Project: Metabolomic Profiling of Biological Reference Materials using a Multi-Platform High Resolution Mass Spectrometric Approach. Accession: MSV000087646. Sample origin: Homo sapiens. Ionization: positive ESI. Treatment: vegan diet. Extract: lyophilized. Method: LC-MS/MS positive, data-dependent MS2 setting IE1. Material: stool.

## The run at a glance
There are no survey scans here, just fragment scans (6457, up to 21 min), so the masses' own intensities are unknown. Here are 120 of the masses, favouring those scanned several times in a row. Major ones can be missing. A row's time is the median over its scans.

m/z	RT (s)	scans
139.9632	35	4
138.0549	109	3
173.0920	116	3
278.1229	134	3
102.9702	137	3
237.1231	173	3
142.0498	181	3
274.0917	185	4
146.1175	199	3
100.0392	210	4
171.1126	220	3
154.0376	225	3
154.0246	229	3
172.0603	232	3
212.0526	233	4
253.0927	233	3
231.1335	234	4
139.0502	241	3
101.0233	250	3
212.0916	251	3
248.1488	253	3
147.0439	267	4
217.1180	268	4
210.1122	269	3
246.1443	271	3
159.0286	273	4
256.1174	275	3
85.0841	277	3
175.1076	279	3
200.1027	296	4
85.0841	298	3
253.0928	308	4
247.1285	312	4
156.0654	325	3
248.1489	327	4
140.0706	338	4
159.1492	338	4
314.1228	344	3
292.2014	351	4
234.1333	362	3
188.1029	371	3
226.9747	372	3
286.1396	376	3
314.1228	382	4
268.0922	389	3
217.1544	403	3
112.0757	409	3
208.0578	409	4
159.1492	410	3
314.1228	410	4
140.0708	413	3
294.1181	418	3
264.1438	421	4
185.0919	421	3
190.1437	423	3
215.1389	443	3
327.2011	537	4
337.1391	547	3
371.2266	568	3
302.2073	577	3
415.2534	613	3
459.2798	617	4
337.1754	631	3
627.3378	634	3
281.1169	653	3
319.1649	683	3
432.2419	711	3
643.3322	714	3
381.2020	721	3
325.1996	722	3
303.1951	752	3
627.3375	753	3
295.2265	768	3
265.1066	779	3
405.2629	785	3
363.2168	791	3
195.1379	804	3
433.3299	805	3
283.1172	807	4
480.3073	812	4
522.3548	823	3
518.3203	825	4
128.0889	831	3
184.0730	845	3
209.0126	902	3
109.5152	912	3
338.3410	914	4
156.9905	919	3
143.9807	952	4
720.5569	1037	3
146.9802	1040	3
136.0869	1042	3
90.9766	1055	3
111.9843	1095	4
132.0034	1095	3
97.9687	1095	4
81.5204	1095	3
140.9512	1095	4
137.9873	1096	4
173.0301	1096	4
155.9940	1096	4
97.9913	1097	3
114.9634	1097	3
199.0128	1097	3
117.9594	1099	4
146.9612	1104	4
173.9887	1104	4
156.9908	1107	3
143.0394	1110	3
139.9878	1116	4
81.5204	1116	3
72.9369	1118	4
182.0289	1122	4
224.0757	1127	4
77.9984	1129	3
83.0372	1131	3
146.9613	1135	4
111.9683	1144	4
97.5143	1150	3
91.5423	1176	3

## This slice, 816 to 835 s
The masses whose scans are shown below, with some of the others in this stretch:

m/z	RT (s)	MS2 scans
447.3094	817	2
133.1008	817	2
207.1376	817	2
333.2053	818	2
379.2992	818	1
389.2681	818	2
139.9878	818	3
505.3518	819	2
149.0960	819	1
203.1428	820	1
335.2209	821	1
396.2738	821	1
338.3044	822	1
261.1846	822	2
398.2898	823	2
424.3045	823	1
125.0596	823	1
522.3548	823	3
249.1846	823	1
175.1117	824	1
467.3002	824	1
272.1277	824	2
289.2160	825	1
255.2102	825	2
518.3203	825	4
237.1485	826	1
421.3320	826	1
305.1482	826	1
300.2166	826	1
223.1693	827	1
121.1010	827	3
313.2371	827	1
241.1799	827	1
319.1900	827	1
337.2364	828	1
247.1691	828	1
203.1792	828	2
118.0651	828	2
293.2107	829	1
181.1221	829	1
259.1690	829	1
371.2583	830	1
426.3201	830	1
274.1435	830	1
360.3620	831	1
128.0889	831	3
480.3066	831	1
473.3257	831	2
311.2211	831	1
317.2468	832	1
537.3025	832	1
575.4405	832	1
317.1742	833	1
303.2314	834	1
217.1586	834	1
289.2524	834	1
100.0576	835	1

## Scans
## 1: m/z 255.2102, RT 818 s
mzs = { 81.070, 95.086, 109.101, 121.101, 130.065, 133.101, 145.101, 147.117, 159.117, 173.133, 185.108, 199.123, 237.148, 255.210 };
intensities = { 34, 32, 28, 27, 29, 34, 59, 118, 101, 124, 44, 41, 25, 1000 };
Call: Ion formula C19H27+; adduct and structure open. Estimated probability 1.00.
Peak assignments: 81.070 C6H9+ | 95.086 C7H11+ | 109.101 C8H13+ | 121.101 C9H13+ | 133.101 C10H13+ | 145.101 C11H13+ | 147.117 C11H15+ | 159.117 C12H15+ (loss of C7H12) | 173.133 C13H17+ (loss of C6H10) | 255.210 precursor

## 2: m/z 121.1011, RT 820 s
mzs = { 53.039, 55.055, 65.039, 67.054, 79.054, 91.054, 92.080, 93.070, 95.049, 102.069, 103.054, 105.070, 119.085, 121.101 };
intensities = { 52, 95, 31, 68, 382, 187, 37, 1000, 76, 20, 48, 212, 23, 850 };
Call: Ion formula C9H13+; adduct and structure open. Estimated probability 1.00.
Peak assignments: 53.039 C4H5+ (loss of C5H8) | 55.055 C4H7+ (loss of C5H6) | 67.054 C5H7+ (loss of C4H6) | 79.054 C6H7+ (loss of C3H6) | 91.054 C7H7+ (loss of C2H6) | 93.070 C7H9+ (loss of C2H4) | 105.070 C8H9+ (loss of CH4) | 121.101 precursor

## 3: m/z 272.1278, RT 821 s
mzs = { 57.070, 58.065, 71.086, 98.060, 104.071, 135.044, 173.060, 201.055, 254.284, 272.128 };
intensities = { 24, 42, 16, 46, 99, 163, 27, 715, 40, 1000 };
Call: C16H17NO3, [M+H]+: Piperyline or an isomer (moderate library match). O=C(C=CC=Cc1ccc2c(c1)OCO2)N1CCCC1.
Peak assignments: 98.060 C5H8NO+ | 135.044 C8H7O2+ | 173.060 C11H9O2+ (loss of C5H9NO) | 201.055 C12H9O3+ (loss of C4H9N) | 272.128 precursor

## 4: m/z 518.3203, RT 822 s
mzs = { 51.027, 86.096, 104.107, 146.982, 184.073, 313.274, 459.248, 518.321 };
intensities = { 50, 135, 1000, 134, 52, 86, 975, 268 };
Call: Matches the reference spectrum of LPC 16:0: C24H50NO7P, ion [M+Na]+. Branching and the place of the chain on the backbone are not determined.
Peak assignments: 86.096 C5H12N+ | 104.107 C5H14NO+ | 146.982 C2H5NaO4P+ | 313.274 C19H37O3+ | 459.248 C21H41NaO7P+ (loss of C3H9N) | 518.321 precursor

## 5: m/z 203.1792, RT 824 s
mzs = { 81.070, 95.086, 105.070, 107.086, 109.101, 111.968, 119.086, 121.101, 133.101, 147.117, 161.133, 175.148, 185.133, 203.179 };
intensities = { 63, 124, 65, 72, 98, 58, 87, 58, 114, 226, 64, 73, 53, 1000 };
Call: Ion formula C15H23+; adduct and structure open. Estimated probability 1.00.
Peak assignments: 81.070 C6H9+ | 95.086 C7H11+ | 105.070 C8H9+ (loss of C7H14) | 107.086 C8H11+ (loss of C7H12) | 109.101 C8H13+ (loss of C7H10) | 119.086 C9H11+ (loss of C6H12) | 121.101 C9H13+ (loss of C6H10) | 133.101 C10H13+ (loss of C5H10) | 147.117 C11H15+ (loss of C4H8) | 161.133 C12H17+ (loss of C3H6) | 175.148 C13H19+ (loss of C2H4) | 203.179 precursor

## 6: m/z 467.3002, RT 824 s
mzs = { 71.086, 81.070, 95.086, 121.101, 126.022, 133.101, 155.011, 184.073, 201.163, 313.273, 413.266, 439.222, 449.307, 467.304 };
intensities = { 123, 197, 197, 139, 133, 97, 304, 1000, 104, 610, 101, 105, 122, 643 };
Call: By mass alone: 133.101 C10H13+, 121.101 C9H13+, 95.086 C7H11+, 81.070 C6H9+, 71.086 C5H11+.

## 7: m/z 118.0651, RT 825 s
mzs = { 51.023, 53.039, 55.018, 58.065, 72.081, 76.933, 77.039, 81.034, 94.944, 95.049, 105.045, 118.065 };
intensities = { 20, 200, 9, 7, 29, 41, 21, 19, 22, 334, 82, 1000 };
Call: Ion formula C8H8N+; adduct and structure open.

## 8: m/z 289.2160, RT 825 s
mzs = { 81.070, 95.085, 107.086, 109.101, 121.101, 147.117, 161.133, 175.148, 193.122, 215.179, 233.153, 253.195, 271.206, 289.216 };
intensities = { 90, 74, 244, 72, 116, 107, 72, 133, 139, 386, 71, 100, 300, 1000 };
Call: Ion formula C19H29O2+; adduct and structure open. Estimated probability 1.00.
Peak assignments: 81.070 C6H9+ | 95.085 C7H11+ | 107.086 C8H11+ | 109.101 C8H13+ | 121.101 C9H13+ | 147.117 C11H15+ | 161.133 C12H17+ | 175.148 C13H19+ | 193.122 C12H17O2+ (loss of C7H12) | 215.179 C16H23+ (loss of C3H6O2) | 233.153 C15H21O2+ (loss of C4H8) | 253.195 C19H25+ (loss of 2 H2O) | 271.206 C19H27O+ (loss of H2O) | 289.216 precursor

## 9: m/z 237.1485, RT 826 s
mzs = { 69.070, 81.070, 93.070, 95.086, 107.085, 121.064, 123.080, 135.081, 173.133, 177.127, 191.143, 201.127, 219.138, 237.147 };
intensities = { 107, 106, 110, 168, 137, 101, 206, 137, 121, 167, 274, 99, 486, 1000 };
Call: C14H21O3+; most likely C14H20O3 as [M+H]+. No structure assigned. Estimated probability 0.73.
Peak assignments: 69.070 C5H9+ | 81.070 C6H9+ | 93.070 C7H9+ | 95.086 C7H11+ | 107.085 C8H11+ | 121.064 C8H9O+ | 123.080 C8H11O+ | 135.081 C9H11O+ | 173.133 C13H17+ (loss of CH2O2 + H2O) | 177.127 C12H17O+ (loss of C2H4O2) | 191.143 C13H19O+ (loss of CH2O2) | 201.127 C14H17O+ (loss of 2 H2O) | 219.138 C14H19O2+ (loss of H2O) | 237.147 precursor

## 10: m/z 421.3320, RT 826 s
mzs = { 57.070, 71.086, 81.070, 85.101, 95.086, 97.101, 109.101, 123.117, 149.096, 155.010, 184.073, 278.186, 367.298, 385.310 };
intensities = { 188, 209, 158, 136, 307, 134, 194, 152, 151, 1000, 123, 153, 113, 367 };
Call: Ion formula probably C26H45O4+. A better scan would help confirm this. Estimated probability 0.80.
Peak assignments: 57.070 C4H9+ | 71.086 C5H11+ | 81.070 C6H9+ | 85.101 C6H13+ | 95.086 C7H11+ | 97.101 C7H13+ | 109.101 C8H13+ | 123.117 C9H15+ | 149.096 C10H13O+ | 367.298 C26H39O+ (loss of 3 H2O) | 385.310 C26H41O2+ (loss of 2 H2O)

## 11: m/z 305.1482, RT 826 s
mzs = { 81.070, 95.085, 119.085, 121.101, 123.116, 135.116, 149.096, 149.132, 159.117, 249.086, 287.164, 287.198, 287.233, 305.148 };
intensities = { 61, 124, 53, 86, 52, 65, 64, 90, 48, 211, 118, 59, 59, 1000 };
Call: C12H27NaO5P+; most likely C12H27O5P as [M+Na]+. No structure assigned. A better scan would help confirm this. Estimated probability 0.82.
Peak assignments: 81.070 C6H9+ | 95.085 C7H11+ | 119.085 C9H11+ | 121.101 C9H13+ | 123.116 C9H15+ | 135.116 C10H15+ | 149.096 C10H13O+ | 149.132 C11H17+ | 159.117 C12H15+ | 249.086 C8H19NaO5P+ (loss of C4H8) | 305.148 precursor

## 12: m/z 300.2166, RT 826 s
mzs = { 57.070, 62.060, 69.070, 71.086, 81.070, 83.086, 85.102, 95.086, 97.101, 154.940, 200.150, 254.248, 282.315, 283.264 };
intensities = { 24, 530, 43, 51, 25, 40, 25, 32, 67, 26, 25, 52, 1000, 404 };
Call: Ion formula probably C16H30NO4+. A better scan would help confirm this. Much of the strong signal is not assigned to this ion.

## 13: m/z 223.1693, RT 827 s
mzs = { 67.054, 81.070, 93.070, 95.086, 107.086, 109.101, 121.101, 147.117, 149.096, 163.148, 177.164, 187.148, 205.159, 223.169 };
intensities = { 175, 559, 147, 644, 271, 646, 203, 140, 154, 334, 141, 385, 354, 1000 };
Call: Ion formula C14H23O2+; adduct and structure open. Estimated probability 1.00.
Peak assignments: 67.054 C5H7+ | 81.070 C6H9+ | 93.070 C7H9+ | 95.086 C7H11+ | 107.086 C8H11+ | 109.101 C8H13+ | 121.101 C9H13+ | 147.117 C11H15+ (loss of C3H8O2) | 149.096 C10H13O+ (loss of C4H10O) | 163.148 C12H19+ (loss of C2H4O2) | 177.164 C13H21+ (loss of CH2O2) | 187.148 C14H19+ (loss of 2 H2O) | 205.159 C14H21O+ (loss of H2O) | 223.169 precursor

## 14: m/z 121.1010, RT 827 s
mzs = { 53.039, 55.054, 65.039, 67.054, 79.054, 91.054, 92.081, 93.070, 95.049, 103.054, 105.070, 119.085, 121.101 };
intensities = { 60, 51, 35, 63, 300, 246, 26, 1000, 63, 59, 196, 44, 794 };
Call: Ion formula C9H13+; adduct and structure open. Estimated probability 1.00.
Peak assignments: 53.039 C4H5+ (loss of C5H8) | 55.054 C4H7+ (loss of C5H6) | 67.054 C5H7+ (loss of C4H6) | 79.054 C6H7+ (loss of C3H6) | 91.054 C7H7+ (loss of C2H6) | 93.070 C7H9+ (loss of C2H4) | 105.070 C8H9+ (loss of CH4) | 121.101 precursor

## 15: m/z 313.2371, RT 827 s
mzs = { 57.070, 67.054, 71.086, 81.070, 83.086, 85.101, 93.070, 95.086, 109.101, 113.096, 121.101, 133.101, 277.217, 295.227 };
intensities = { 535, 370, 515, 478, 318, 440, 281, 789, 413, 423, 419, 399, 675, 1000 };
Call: Ion formula C18H33O4+; adduct and structure open. A better scan would help confirm this. Estimated probability 0.96.
Structure candidates for C18H32O4 [M+H]+, most likely first: 10,12-dioxooctadecanoic acid, CCCCCCC(=O)CC(=O)CCCCCCCCC(=O)O 10% | not listed 90%
Peak assignments: 57.070 C4H9+ | 67.054 C5H7+ | 71.086 C5H11+ | 81.070 C6H9+ | 83.086 C6H11+ | 85.101 C6H13+ | 93.070 C7H9+ | 95.086 C7H11+ | 109.101 C8H13+ | 113.096 C7H13O+ | 121.101 C9H13+ | 133.101 C10H13+ | 295.227 C18H31O3+ (loss of H2O)

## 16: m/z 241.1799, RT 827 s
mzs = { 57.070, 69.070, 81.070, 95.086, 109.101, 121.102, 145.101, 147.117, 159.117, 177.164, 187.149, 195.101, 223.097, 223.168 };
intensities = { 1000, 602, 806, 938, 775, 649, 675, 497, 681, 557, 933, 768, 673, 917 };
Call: Ion formula C14H25O3+; adduct and structure open. Estimated probability 0.97.
Peak assignments: 57.070 C4H9+ | 69.070 C5H9+ | 81.070 C6H9+ | 95.086 C7H11+ | 109.101 C8H13+ | 121.102 C9H13+ | 145.101 C11H13+ | 147.117 C11H15+ | 159.117 C12H15+ | 177.164 C13H21+ (loss of CH2O2 + H2O) | 187.149 C14H19+ (loss of 3 H2O) | 223.168 C14H23O2+ (loss of H2O)

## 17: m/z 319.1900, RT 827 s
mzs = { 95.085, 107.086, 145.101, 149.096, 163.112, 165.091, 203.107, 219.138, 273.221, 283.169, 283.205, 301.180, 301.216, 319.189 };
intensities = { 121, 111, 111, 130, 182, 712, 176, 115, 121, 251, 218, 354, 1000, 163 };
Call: Ion formula probably C19H27O4+. Another ion of the same compound would help confirm this. Estimated probability 0.60.
Peak assignments: 95.085 C7H11+ | 107.086 C8H11+ | 145.101 C11H13+ | 149.096 C10H13O+ | 163.112 C11H15O+ | 165.091 C10H13O2+ | 203.107 C13H15O2+ | 219.138 C14H19O2+ | 283.169 C19H23O2+ (loss of 2 H2O) | 301.180 C19H25O3+ (loss of H2O) | 319.189 precursor

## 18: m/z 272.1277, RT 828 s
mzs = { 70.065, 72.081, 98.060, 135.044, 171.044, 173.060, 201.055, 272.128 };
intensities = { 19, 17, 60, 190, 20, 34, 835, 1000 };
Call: Tentative: Piperyline (C16H17NO3, [M+H]+), O=C(C=CC=Cc1ccc2c(c1)OCO2)N1CCCC1, or a close isomer.
Peak assignments: 98.060 C5H8NO+ | 135.044 C8H7O2+ | 171.044 C11H7O2+ | 173.060 C11H9O2+ (loss of C5H9NO) | 201.055 C12H9O3+ (loss of C4H9N) | 272.128 precursor

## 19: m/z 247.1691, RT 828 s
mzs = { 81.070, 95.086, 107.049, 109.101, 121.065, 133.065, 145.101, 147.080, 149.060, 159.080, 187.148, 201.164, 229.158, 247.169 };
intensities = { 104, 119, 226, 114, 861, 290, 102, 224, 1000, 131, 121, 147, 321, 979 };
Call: Ion formula C16H23O2+; adduct and structure open. Estimated probability 1.00.
Peak assignments: 81.070 C6H9+ | 95.086 C7H11+ | 107.049 C7H7O+ | 109.101 C8H13+ | 121.065 C8H9O+ | 133.065 C9H9O+ | 145.101 C11H13+ | 147.080 C10H11O+ | 149.060 C9H9O2+ (loss of C7H14) | 159.080 C11H11O+ (loss of C5H12O) | 187.148 C14H19+ (loss of C2H4O2) | 201.164 C15H21+ (loss of CH2O2) | 229.158 C16H21O+ (loss of H2O) | 247.169 precursor

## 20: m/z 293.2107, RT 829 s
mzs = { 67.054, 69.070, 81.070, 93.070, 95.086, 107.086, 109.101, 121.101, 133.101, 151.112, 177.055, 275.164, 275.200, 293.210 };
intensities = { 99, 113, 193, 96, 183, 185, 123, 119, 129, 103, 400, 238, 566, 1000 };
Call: Ion formula C18H29O3+; adduct and structure open. Estimated probability 0.99.
Peak assignments: 67.054 C5H7+ | 69.070 C5H9+ | 81.070 C6H9+ | 93.070 C7H9+ | 95.086 C7H11+ | 107.086 C8H11+ | 109.101 C8H13+ | 121.101 C9H13+ | 133.101 C10H13+ | 151.112 C10H15O+ | 275.200 C18H27O2+ (loss of H2O) | 293.210 precursor

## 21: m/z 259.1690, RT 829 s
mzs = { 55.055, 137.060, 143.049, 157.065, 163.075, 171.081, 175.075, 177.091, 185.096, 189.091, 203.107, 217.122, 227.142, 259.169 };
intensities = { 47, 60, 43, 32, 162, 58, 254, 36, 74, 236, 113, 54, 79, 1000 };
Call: Ion formula C17H23O2+; adduct and structure open. Estimated probability 1.00.
Peak assignments: 55.055 C4H7+ | 137.060 C8H9O2+ | 143.049 C10H7O+ | 157.065 C11H9O+ | 163.075 C10H11O2+ (loss of C7H12) | 171.081 C12H11O+ (loss of C5H12O) | 175.075 C11H11O2+ (loss of C6H12) | 177.091 C11H13O2+ (loss of C6H10) | 185.096 C13H13O+ (loss of C4H10O) | 189.091 C12H13O2+ (loss of C5H10) | 203.107 C13H15O2+ (loss of C4H8) | 217.122 C14H17O2+ (loss of C3H6) | 227.142 C16H19O+ (loss of CH4O) | 259.169 precursor

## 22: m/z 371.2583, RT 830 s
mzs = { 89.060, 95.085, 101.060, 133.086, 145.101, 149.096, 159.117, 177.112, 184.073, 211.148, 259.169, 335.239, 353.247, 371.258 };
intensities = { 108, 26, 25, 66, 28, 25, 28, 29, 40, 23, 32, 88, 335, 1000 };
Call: Ion formula C24H35O3+; adduct and structure open. A better scan would help confirm this. Estimated probability 0.93.
Structure candidates, most likely first: 3-alpha-7-beta-12-keto, CC(CCC(=O)O)C1CCC2C3C(O)CC4CC(O)CCC4(C)C3CC(=O)C12C as [M+H-2H2O]+ 34% | 9(11),(5beta)-Cholenic acid-3alpha-ol-12-one, CC(CCC(=O)O)C1CCC2C3CCC4CC(O)CCC4(C)C3=CC(=O)C12C as [M+H-H2O]+ 6% | 3alpha,12beta-Dihydroxy-11-oxo-5beta-cholan-24-oic Acid, CC(CCC(=O)O)C1CCC2C3CCC4CC(O)CCC4(C)C3C(=O)C(O)C12C as [M+H-2H2O]+ 3% | not listed 57%
Peak assignments: 95.085 C7H11+ | 101.060 C5H9O2+ | 145.101 C11H13+ | 149.096 C10H13O+ | 159.117 C12H15+ | 211.148 C16H19+ | 259.169 C17H23O2+ | 353.247 C24H33O2+ (loss of H2O) | 371.258 precursor

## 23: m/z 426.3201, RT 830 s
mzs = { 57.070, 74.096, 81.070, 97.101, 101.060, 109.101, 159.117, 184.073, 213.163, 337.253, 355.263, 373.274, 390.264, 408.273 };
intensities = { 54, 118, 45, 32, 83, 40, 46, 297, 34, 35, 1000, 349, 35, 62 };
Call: Ion formula C24H44NO5+; adduct and structure open. Estimated probability 1.00.
Peak assignments: 57.070 C4H9+ | 81.070 C6H9+ | 101.060 C5H9O2+ | 109.101 C8H13+ | 159.117 C12H15+ | 355.263 C24H35O2+ | 373.274 C24H37O3+ (loss of 2 H2O + NH3)

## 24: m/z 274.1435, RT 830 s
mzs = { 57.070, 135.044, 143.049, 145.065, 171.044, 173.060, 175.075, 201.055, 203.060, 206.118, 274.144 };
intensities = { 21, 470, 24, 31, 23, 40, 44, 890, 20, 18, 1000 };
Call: Neutral formula C16H19NO3 ([M+H]+); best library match Piperlonguminine, SMILES CC(C)CNC(=O)C=CC=Cc1ccc2c(c1)OCO2.
Peak assignments: 57.070 C4H9+ from *CC(C)C | 135.044 C8H7O2+ | 143.049 C10H7O+ | 145.065 C10H9O+ | 171.044 C11H7O2+ | 173.060 C11H9O2+ from *C=CC=Cc1ccc2c(c1)OCO2 | 175.075 C11H11O2+ from *C=CC=Cc1ccc2c(c1)OCO2 | 201.055 C12H9O3+ from *C(=O)C=CC=Cc1ccc2c(c1)OCO2 | 206.118 C12H16NO2+ (loss of C4H4O) | 274.144 precursor

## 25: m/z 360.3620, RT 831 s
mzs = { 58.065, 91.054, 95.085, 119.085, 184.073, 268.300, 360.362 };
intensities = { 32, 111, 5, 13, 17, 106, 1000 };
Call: Ion formula C25H46N+; adduct and structure open. Estimated probability 1.00.
Peak assignments: 58.065 C3H8N+ | 91.054 C7H7+ | 95.085 C7H11+ | 119.085 C9H11+ | 268.300 C18H38N+ (loss of C7H8) | 360.362 precursor

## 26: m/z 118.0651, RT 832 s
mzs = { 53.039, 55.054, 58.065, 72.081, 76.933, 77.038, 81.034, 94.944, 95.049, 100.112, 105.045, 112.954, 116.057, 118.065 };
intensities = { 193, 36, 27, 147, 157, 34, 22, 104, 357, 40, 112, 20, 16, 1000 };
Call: Ion formula C8H8N+; adduct and structure open.

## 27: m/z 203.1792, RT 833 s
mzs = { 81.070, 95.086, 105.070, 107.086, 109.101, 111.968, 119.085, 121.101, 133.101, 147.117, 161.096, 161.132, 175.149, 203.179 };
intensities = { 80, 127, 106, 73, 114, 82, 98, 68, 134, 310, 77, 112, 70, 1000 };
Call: Ion formula C15H23+; adduct and structure open. Estimated probability 1.00.
Peak assignments: 81.070 C6H9+ | 95.086 C7H11+ | 105.070 C8H9+ (loss of C7H14) | 107.086 C8H11+ (loss of C7H12) | 109.101 C8H13+ (loss of C7H10) | 119.085 C9H11+ (loss of C6H12) | 121.101 C9H13+ (loss of C6H10) | 133.101 C10H13+ (loss of C5H10) | 147.117 C11H15+ (loss of C4H8) | 161.132 C12H17+ (loss of C3H6) | 175.149 C13H19+ (loss of C2H4) | 203.179 precursor

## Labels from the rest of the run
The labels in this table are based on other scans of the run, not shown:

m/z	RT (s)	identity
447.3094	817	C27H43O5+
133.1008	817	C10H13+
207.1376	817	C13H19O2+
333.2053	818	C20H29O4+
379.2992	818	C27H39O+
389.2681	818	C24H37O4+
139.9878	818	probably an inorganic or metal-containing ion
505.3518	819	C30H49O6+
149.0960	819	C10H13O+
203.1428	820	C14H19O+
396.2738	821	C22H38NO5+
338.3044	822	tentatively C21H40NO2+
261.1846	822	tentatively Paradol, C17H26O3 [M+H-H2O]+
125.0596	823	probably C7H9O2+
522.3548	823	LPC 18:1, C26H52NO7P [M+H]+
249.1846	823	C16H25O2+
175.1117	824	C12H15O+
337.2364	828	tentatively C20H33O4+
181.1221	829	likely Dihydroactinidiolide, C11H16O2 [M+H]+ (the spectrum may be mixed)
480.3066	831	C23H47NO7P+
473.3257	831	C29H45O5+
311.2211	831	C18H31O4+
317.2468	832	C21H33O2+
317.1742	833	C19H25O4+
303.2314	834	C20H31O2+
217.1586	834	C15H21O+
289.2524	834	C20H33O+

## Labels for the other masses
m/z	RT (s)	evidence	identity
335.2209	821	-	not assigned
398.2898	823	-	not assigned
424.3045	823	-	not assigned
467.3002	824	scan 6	not assigned
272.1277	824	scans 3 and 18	tentatively Piperyline or an isomer, C16H17NO3 [M+H]+
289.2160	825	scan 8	C19H29O2+
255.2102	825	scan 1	C19H27+
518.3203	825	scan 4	putatively LPC 16:0, C24H50NO7P [M+Na]+
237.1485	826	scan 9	probably C14H20O3 [M+H]+
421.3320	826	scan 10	tentatively C26H45O4+
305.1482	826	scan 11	probably C12H27O5P [M+Na]+
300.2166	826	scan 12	tentatively C16H30NO4+ (the spectrum may be mixed)
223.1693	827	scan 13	C14H23O2+
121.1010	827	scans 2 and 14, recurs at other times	C9H13+ (perhaps background, or a peak's tail)
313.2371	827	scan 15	probably C18H33O4+
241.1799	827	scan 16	C14H25O3+
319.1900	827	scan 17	tentatively C19H27O4+
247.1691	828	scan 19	C16H23O2+
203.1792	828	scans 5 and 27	C15H23+
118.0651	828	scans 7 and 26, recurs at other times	probably C8H8N+ (perhaps background, or a peak's tail)
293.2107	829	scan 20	C18H29O3+
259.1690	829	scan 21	C17H23O2+
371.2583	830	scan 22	probably C24H35O3+
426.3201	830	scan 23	C24H44NO5+
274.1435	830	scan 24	putatively Piperlonguminine, C16H19NO3 [M+H]+
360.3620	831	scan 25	C25H46N+
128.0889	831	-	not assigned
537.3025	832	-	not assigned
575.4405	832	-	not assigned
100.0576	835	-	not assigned